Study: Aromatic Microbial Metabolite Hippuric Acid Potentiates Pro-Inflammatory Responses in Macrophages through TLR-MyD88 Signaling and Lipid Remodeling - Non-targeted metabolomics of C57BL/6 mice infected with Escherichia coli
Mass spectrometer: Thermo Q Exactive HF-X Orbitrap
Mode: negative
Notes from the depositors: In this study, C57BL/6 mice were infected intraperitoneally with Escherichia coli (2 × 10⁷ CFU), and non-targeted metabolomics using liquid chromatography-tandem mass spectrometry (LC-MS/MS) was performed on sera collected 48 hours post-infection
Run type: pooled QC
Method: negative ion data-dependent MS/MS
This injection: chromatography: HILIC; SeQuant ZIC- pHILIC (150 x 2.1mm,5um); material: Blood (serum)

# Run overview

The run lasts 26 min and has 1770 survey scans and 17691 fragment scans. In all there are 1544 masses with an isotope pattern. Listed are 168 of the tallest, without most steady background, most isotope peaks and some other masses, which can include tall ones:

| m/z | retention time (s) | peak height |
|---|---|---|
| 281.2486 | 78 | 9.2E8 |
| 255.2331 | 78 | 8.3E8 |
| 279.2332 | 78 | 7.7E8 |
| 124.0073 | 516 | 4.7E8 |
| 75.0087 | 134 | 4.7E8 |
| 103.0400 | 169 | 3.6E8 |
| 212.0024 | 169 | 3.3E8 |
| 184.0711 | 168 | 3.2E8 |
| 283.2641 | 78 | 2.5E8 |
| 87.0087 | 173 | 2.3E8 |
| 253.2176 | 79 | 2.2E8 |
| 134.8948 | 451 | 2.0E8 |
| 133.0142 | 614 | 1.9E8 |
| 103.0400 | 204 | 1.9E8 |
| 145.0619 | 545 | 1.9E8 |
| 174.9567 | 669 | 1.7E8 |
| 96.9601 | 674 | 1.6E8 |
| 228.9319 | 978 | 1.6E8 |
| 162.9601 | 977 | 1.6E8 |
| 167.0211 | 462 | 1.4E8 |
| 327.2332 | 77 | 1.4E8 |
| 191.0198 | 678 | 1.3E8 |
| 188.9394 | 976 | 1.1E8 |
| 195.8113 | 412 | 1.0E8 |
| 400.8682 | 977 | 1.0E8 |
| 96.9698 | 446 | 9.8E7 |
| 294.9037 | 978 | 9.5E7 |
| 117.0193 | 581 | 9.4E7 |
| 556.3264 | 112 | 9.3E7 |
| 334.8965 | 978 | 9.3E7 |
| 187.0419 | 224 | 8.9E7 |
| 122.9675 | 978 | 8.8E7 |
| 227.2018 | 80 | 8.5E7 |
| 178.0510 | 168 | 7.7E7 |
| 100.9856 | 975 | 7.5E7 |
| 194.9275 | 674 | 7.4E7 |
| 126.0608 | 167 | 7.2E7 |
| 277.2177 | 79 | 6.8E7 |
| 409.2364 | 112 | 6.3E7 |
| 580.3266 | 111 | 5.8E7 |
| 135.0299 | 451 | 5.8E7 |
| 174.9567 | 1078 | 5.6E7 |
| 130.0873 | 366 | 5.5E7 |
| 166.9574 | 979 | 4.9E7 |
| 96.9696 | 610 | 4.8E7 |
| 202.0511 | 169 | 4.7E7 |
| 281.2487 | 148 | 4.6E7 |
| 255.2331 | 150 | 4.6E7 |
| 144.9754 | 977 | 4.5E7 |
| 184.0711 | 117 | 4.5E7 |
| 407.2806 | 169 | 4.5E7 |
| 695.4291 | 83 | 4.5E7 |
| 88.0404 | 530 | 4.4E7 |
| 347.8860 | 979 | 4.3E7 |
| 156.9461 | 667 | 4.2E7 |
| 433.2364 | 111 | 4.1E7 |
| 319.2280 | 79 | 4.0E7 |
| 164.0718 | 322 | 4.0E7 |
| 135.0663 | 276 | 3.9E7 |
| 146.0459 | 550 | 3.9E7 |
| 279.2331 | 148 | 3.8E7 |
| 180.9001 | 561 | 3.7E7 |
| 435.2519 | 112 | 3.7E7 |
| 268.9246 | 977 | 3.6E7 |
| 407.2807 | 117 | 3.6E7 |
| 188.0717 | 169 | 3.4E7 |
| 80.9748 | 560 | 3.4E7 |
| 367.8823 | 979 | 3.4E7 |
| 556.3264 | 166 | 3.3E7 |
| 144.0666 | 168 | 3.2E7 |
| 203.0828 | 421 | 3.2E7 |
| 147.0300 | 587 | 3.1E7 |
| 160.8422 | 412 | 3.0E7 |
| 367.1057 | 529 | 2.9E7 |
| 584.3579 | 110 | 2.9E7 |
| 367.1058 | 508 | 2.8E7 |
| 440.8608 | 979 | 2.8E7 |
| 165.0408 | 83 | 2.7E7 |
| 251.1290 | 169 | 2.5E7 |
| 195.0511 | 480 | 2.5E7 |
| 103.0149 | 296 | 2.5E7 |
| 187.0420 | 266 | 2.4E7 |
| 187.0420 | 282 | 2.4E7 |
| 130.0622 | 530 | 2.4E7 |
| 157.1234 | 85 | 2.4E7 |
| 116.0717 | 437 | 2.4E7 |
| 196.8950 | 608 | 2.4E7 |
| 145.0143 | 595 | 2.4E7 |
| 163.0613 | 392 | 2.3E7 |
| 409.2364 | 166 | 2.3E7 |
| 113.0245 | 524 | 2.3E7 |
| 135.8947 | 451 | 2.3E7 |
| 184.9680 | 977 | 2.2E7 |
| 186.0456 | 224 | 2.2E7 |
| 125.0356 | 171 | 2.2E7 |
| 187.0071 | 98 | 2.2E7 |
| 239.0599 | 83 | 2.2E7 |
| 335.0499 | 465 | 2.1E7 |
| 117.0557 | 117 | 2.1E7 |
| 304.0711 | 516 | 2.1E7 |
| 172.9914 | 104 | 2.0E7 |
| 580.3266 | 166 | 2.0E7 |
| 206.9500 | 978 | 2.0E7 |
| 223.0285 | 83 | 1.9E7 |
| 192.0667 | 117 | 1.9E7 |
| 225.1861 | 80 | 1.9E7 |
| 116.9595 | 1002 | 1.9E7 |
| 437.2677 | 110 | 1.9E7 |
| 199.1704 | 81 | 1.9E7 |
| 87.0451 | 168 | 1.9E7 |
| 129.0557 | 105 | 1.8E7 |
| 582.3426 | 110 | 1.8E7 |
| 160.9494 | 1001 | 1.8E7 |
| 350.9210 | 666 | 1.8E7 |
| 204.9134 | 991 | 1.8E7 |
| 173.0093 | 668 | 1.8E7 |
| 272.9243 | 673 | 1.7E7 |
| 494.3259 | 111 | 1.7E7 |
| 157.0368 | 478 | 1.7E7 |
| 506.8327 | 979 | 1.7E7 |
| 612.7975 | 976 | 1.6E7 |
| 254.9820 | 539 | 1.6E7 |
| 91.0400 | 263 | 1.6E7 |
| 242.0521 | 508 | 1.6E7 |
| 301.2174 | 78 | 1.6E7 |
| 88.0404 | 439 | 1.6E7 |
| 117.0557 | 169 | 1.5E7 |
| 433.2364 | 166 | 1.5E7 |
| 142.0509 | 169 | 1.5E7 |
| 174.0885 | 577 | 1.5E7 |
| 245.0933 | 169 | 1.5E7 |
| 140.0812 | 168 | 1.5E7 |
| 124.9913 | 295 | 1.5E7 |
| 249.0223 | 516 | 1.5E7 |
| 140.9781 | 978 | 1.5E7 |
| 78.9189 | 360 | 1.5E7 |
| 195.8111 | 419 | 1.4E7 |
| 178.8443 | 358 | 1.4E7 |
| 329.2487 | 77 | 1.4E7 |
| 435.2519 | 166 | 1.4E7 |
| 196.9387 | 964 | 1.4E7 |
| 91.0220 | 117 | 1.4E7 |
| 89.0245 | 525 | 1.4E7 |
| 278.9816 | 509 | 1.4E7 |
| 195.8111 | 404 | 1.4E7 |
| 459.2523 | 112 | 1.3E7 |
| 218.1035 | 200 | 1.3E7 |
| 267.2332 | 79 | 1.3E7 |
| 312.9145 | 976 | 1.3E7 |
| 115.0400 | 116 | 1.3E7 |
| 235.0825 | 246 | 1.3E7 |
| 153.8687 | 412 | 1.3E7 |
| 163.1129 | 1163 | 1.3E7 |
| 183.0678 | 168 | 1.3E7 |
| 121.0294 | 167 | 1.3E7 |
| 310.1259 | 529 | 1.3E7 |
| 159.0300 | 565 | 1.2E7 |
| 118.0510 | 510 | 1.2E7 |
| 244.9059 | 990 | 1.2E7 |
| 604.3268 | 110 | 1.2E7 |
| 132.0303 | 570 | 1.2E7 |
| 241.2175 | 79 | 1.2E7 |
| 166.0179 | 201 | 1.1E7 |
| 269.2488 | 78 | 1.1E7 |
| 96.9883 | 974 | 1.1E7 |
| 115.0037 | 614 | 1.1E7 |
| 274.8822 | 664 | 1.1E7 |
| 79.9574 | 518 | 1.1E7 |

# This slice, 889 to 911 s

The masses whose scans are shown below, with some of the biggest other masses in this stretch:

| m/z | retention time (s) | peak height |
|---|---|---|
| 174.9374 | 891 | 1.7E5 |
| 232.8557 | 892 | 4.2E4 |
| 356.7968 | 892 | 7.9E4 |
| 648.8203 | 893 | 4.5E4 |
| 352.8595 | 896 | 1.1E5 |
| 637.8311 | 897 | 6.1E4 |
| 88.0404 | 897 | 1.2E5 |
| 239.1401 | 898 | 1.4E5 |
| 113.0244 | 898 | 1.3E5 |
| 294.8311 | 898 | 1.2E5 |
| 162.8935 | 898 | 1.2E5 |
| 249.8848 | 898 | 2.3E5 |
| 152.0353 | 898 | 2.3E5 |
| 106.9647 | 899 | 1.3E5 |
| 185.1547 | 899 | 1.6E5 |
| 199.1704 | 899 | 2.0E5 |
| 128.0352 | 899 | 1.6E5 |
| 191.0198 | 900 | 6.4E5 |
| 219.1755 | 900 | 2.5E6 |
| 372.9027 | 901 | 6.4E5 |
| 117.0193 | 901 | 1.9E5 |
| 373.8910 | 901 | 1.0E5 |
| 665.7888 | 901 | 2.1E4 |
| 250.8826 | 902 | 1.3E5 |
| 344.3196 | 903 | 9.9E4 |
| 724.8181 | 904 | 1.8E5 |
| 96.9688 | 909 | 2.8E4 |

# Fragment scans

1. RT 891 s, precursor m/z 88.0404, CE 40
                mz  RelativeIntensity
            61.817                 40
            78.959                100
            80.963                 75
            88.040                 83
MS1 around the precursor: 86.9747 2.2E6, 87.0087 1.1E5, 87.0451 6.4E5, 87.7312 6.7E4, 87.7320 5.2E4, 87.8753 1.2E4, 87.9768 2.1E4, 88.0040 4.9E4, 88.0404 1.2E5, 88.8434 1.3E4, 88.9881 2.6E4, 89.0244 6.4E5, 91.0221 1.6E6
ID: C3H6NO2-; most likely C3H7NO2 as [M-H]-. No structure assigned. Some main peaks are unassigned, so the spectrum may be mixed. The spectrum may be mixed.

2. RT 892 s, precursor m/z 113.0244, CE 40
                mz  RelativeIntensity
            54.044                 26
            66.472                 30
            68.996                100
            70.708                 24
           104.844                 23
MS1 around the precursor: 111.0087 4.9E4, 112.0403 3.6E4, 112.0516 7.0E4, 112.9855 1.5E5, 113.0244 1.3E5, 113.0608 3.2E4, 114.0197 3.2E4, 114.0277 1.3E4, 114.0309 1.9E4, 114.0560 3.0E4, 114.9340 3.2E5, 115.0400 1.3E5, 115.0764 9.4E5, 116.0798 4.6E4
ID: Best ion formula, uncertain: C5H5O3-. This scan alone may not settle the call. Some main peaks are unassigned, so the spectrum may be mixed. The spectrum may be mixed.

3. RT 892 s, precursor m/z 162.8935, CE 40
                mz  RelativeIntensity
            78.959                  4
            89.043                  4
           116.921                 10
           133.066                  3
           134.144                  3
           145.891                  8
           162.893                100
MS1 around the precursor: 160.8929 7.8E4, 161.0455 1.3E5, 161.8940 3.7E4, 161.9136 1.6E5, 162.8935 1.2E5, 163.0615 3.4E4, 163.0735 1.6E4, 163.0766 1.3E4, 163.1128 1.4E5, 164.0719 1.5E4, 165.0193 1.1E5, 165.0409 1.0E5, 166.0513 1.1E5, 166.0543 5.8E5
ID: Reads as inorganic or metal-containing ion. The spectrum may be mixed.

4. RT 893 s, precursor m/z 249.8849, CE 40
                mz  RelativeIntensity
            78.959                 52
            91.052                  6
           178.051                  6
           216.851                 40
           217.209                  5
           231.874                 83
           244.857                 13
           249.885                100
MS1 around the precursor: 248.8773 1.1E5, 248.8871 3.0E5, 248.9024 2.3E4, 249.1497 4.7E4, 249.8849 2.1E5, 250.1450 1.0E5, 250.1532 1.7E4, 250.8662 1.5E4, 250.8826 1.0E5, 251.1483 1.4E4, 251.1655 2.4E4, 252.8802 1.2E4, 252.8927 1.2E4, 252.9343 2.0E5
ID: Reads as inorganic or metal-containing ion.

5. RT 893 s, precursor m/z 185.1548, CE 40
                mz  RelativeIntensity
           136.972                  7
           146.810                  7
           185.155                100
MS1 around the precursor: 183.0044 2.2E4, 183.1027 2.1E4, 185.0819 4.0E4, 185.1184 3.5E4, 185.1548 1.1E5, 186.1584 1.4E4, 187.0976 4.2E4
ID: Best ion formula, uncertain: C11H21O2-. This scan alone may not settle the call.

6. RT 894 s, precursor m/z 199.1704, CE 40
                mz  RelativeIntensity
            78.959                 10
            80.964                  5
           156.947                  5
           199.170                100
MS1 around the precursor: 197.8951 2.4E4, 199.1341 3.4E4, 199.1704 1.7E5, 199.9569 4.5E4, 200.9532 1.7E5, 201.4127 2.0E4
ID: The ion is C12H23O2-.

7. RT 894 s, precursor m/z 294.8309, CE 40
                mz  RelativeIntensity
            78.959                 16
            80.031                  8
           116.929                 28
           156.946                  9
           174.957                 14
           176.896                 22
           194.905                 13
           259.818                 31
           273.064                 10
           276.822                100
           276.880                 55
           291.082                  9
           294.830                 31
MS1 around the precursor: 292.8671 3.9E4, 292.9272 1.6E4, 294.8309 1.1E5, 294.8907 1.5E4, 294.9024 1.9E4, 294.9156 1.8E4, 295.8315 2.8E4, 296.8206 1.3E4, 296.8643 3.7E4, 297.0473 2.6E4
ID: Reads as inorganic or metal-containing ion.

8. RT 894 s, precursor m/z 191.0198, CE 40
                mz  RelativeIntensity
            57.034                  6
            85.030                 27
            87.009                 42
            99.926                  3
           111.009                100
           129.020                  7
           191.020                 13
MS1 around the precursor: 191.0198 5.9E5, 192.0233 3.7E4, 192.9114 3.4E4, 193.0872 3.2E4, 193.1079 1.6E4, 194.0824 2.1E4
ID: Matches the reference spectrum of Citric acid. Formula C6H8O7, ion [M-H]-, structure O=C(O)CC(O)(CC(=O)O)C(=O)O. (Organic acids and derivatives / Carboxylic acids and derivatives).
Annotated peaks:
- 191.020: C6H7O7- precursor
- 129.020: C5H5O4-
- 111.009: C5H3O3-
- 87.009: C3H3O3-
- 85.030: C4H5O2-
- 57.034: C3H5O-

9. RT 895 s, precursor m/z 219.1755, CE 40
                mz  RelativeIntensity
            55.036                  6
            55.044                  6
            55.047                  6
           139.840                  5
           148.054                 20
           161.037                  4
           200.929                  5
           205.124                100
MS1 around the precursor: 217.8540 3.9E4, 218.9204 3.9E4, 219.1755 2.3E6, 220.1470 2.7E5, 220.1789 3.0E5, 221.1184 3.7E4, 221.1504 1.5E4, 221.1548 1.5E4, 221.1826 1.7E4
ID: Best ion formula, uncertain: C15H23O-. Some main peaks are unassigned, so the spectrum may be mixed.

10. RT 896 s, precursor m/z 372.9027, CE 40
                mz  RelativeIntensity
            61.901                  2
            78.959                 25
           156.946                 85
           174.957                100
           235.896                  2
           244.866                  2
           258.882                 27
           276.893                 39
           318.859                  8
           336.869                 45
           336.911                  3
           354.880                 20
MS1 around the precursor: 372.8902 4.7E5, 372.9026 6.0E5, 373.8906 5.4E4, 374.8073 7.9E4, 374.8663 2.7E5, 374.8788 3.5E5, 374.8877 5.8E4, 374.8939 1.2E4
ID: Reads as inorganic or metal-containing ion.

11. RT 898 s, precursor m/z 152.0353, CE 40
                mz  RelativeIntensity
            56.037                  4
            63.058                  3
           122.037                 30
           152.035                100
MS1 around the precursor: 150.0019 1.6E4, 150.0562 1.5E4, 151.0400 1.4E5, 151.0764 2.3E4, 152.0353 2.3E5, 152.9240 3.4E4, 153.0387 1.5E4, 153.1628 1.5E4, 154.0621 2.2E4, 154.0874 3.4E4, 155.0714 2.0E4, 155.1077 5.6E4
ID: C7H6NO3-; most likely C7H7NO3 as [M-H]-. No structure assigned.

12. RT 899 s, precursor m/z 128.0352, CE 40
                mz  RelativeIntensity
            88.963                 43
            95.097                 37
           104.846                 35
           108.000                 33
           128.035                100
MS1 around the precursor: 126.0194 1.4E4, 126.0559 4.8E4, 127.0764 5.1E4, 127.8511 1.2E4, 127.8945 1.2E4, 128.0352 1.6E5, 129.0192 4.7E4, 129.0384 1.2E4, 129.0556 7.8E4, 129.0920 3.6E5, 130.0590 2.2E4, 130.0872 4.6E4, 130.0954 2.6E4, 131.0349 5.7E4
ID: Best ion formula, uncertain: C5H6NO3-. Some main peaks are unassigned, so the spectrum may be mixed.

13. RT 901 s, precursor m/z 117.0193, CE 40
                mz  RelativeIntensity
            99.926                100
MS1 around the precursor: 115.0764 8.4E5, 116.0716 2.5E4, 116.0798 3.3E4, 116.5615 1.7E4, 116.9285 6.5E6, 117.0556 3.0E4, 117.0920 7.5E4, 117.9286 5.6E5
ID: Best ion formula, uncertain: C4H5O4-. The spectrum may be mixed.

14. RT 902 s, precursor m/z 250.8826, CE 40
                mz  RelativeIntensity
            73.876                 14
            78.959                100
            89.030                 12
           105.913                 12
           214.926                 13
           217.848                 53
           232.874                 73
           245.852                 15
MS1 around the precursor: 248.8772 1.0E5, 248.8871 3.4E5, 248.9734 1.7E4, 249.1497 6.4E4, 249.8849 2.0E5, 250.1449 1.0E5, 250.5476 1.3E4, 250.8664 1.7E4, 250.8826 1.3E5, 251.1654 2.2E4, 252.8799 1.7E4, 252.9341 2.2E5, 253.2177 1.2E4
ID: Reads as inorganic or metal-containing ion.

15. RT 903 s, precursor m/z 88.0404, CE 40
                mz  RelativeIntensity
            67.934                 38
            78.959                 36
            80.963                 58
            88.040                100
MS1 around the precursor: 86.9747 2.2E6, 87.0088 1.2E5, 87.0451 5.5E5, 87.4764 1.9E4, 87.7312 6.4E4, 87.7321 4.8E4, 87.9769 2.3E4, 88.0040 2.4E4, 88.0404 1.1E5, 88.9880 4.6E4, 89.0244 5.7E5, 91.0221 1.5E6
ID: Best ion formula, uncertain: C3H6NO2-. Some main peaks are unassigned, so the spectrum may be mixed. The spectrum may be mixed.

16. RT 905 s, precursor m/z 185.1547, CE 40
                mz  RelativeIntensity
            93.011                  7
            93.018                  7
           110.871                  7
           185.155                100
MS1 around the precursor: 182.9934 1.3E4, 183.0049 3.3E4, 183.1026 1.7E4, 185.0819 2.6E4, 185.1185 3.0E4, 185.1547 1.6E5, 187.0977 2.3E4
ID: The ion is C11H21O2-.

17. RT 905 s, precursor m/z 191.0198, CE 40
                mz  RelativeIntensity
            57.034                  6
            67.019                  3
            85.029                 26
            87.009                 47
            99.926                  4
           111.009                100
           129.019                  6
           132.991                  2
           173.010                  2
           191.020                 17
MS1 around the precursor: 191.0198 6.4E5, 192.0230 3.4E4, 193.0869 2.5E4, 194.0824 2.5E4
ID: [M-H]-, C6H8O7, O=C(O)CC(O)(CC(=O)O)C(=O)O, Citric acid [level 2]. Belongs to Organic acids and derivatives > Carboxylic acids and derivatives.
Annotated peaks:
- 191.020: C6H7O7- precursor
- 173.010: C6H5O6-
- 129.019: C5H5O4-
- 111.009: C5H3O3-
- 87.009: C3H3O3-
- 85.029: C4H5O2-
- 57.034: C3H5O-

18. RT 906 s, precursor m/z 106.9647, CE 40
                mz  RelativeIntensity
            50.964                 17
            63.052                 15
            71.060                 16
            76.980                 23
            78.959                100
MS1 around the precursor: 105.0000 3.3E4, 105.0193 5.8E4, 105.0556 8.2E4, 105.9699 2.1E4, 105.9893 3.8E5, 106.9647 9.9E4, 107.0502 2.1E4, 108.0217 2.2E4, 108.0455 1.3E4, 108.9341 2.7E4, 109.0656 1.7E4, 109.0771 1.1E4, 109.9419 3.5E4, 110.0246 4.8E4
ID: Reads as inorganic or metal-containing ion.

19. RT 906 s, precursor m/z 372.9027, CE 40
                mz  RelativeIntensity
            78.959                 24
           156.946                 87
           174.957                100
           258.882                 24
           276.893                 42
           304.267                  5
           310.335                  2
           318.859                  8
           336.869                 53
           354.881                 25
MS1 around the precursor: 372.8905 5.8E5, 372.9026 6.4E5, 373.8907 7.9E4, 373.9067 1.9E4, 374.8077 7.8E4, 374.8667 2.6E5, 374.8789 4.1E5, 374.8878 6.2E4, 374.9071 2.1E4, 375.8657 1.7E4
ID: Reads as inorganic or metal-containing ion.

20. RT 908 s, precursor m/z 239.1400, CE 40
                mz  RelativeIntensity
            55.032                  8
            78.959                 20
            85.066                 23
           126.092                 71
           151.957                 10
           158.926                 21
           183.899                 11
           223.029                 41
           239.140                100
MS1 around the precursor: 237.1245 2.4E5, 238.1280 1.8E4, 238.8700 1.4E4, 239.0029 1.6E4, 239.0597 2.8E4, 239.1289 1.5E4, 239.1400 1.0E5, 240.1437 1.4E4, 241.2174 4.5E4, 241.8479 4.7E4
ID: Best ion formula, uncertain: C12H19N2O3-.

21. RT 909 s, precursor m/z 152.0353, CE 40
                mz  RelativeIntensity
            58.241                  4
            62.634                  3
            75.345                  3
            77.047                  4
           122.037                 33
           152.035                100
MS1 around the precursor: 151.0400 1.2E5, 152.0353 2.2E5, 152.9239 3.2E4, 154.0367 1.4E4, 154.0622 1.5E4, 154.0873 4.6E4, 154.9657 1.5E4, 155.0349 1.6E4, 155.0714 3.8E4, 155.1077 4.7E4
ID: The ion is C7H6NO3-. This scan alone may not settle the call.

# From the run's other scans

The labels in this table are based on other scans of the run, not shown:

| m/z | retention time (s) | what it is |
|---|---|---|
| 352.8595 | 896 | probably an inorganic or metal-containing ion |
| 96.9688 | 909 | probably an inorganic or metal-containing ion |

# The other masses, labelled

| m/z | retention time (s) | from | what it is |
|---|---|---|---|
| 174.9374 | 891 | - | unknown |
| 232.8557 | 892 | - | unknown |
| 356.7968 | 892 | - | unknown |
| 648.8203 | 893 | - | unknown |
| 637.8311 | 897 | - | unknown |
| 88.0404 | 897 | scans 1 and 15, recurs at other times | probably C3H7NO2 [M-H]- (the spectrum may be mixed) (perhaps background, or a peak's tail) |
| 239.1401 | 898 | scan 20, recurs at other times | tentatively C12H19N2O3- (perhaps background, or a peak's tail) |
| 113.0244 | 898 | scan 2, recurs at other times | tentatively C5H5O3- (the spectrum may be mixed) (perhaps background, or a peak's tail) |
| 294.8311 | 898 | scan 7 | probably an inorganic or metal-containing ion |
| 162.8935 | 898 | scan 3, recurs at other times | probably an inorganic or metal-containing ion (perhaps background, or a peak's tail) |
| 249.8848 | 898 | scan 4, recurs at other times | probably an inorganic or metal-containing ion (perhaps background, or a peak's tail) |
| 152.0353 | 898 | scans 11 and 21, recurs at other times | probably C7H7NO3 [M-H]- (perhaps background, or a peak's tail) |
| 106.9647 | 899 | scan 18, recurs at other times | probably an inorganic or metal-containing ion (perhaps background, or a peak's tail) |
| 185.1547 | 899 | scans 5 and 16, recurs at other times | tentatively C11H21O2- (perhaps background, or a peak's tail) |
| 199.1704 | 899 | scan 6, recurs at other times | probably C12H23O2- (perhaps background, or a peak's tail) |
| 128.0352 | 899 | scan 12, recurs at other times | tentatively C5H6NO3- (the spectrum may be mixed) (perhaps background, or a peak's tail) |
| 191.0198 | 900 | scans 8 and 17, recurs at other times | putatively Citric acid, C6H8O7 [M-H]- (perhaps background, or a peak's tail) |
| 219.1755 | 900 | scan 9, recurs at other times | tentatively C15H23O- (the spectrum may be mixed) (perhaps background, or a peak's tail) |
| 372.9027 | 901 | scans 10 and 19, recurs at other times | probably an inorganic or metal-containing ion (perhaps background, or a peak's tail) |
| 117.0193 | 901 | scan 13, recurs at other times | tentatively C4H5O4- (the spectrum may be mixed) (perhaps background, or a peak's tail) |
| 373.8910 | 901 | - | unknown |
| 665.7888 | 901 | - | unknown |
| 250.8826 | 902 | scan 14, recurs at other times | probably an inorganic or metal-containing ion (perhaps background, or a peak's tail) |
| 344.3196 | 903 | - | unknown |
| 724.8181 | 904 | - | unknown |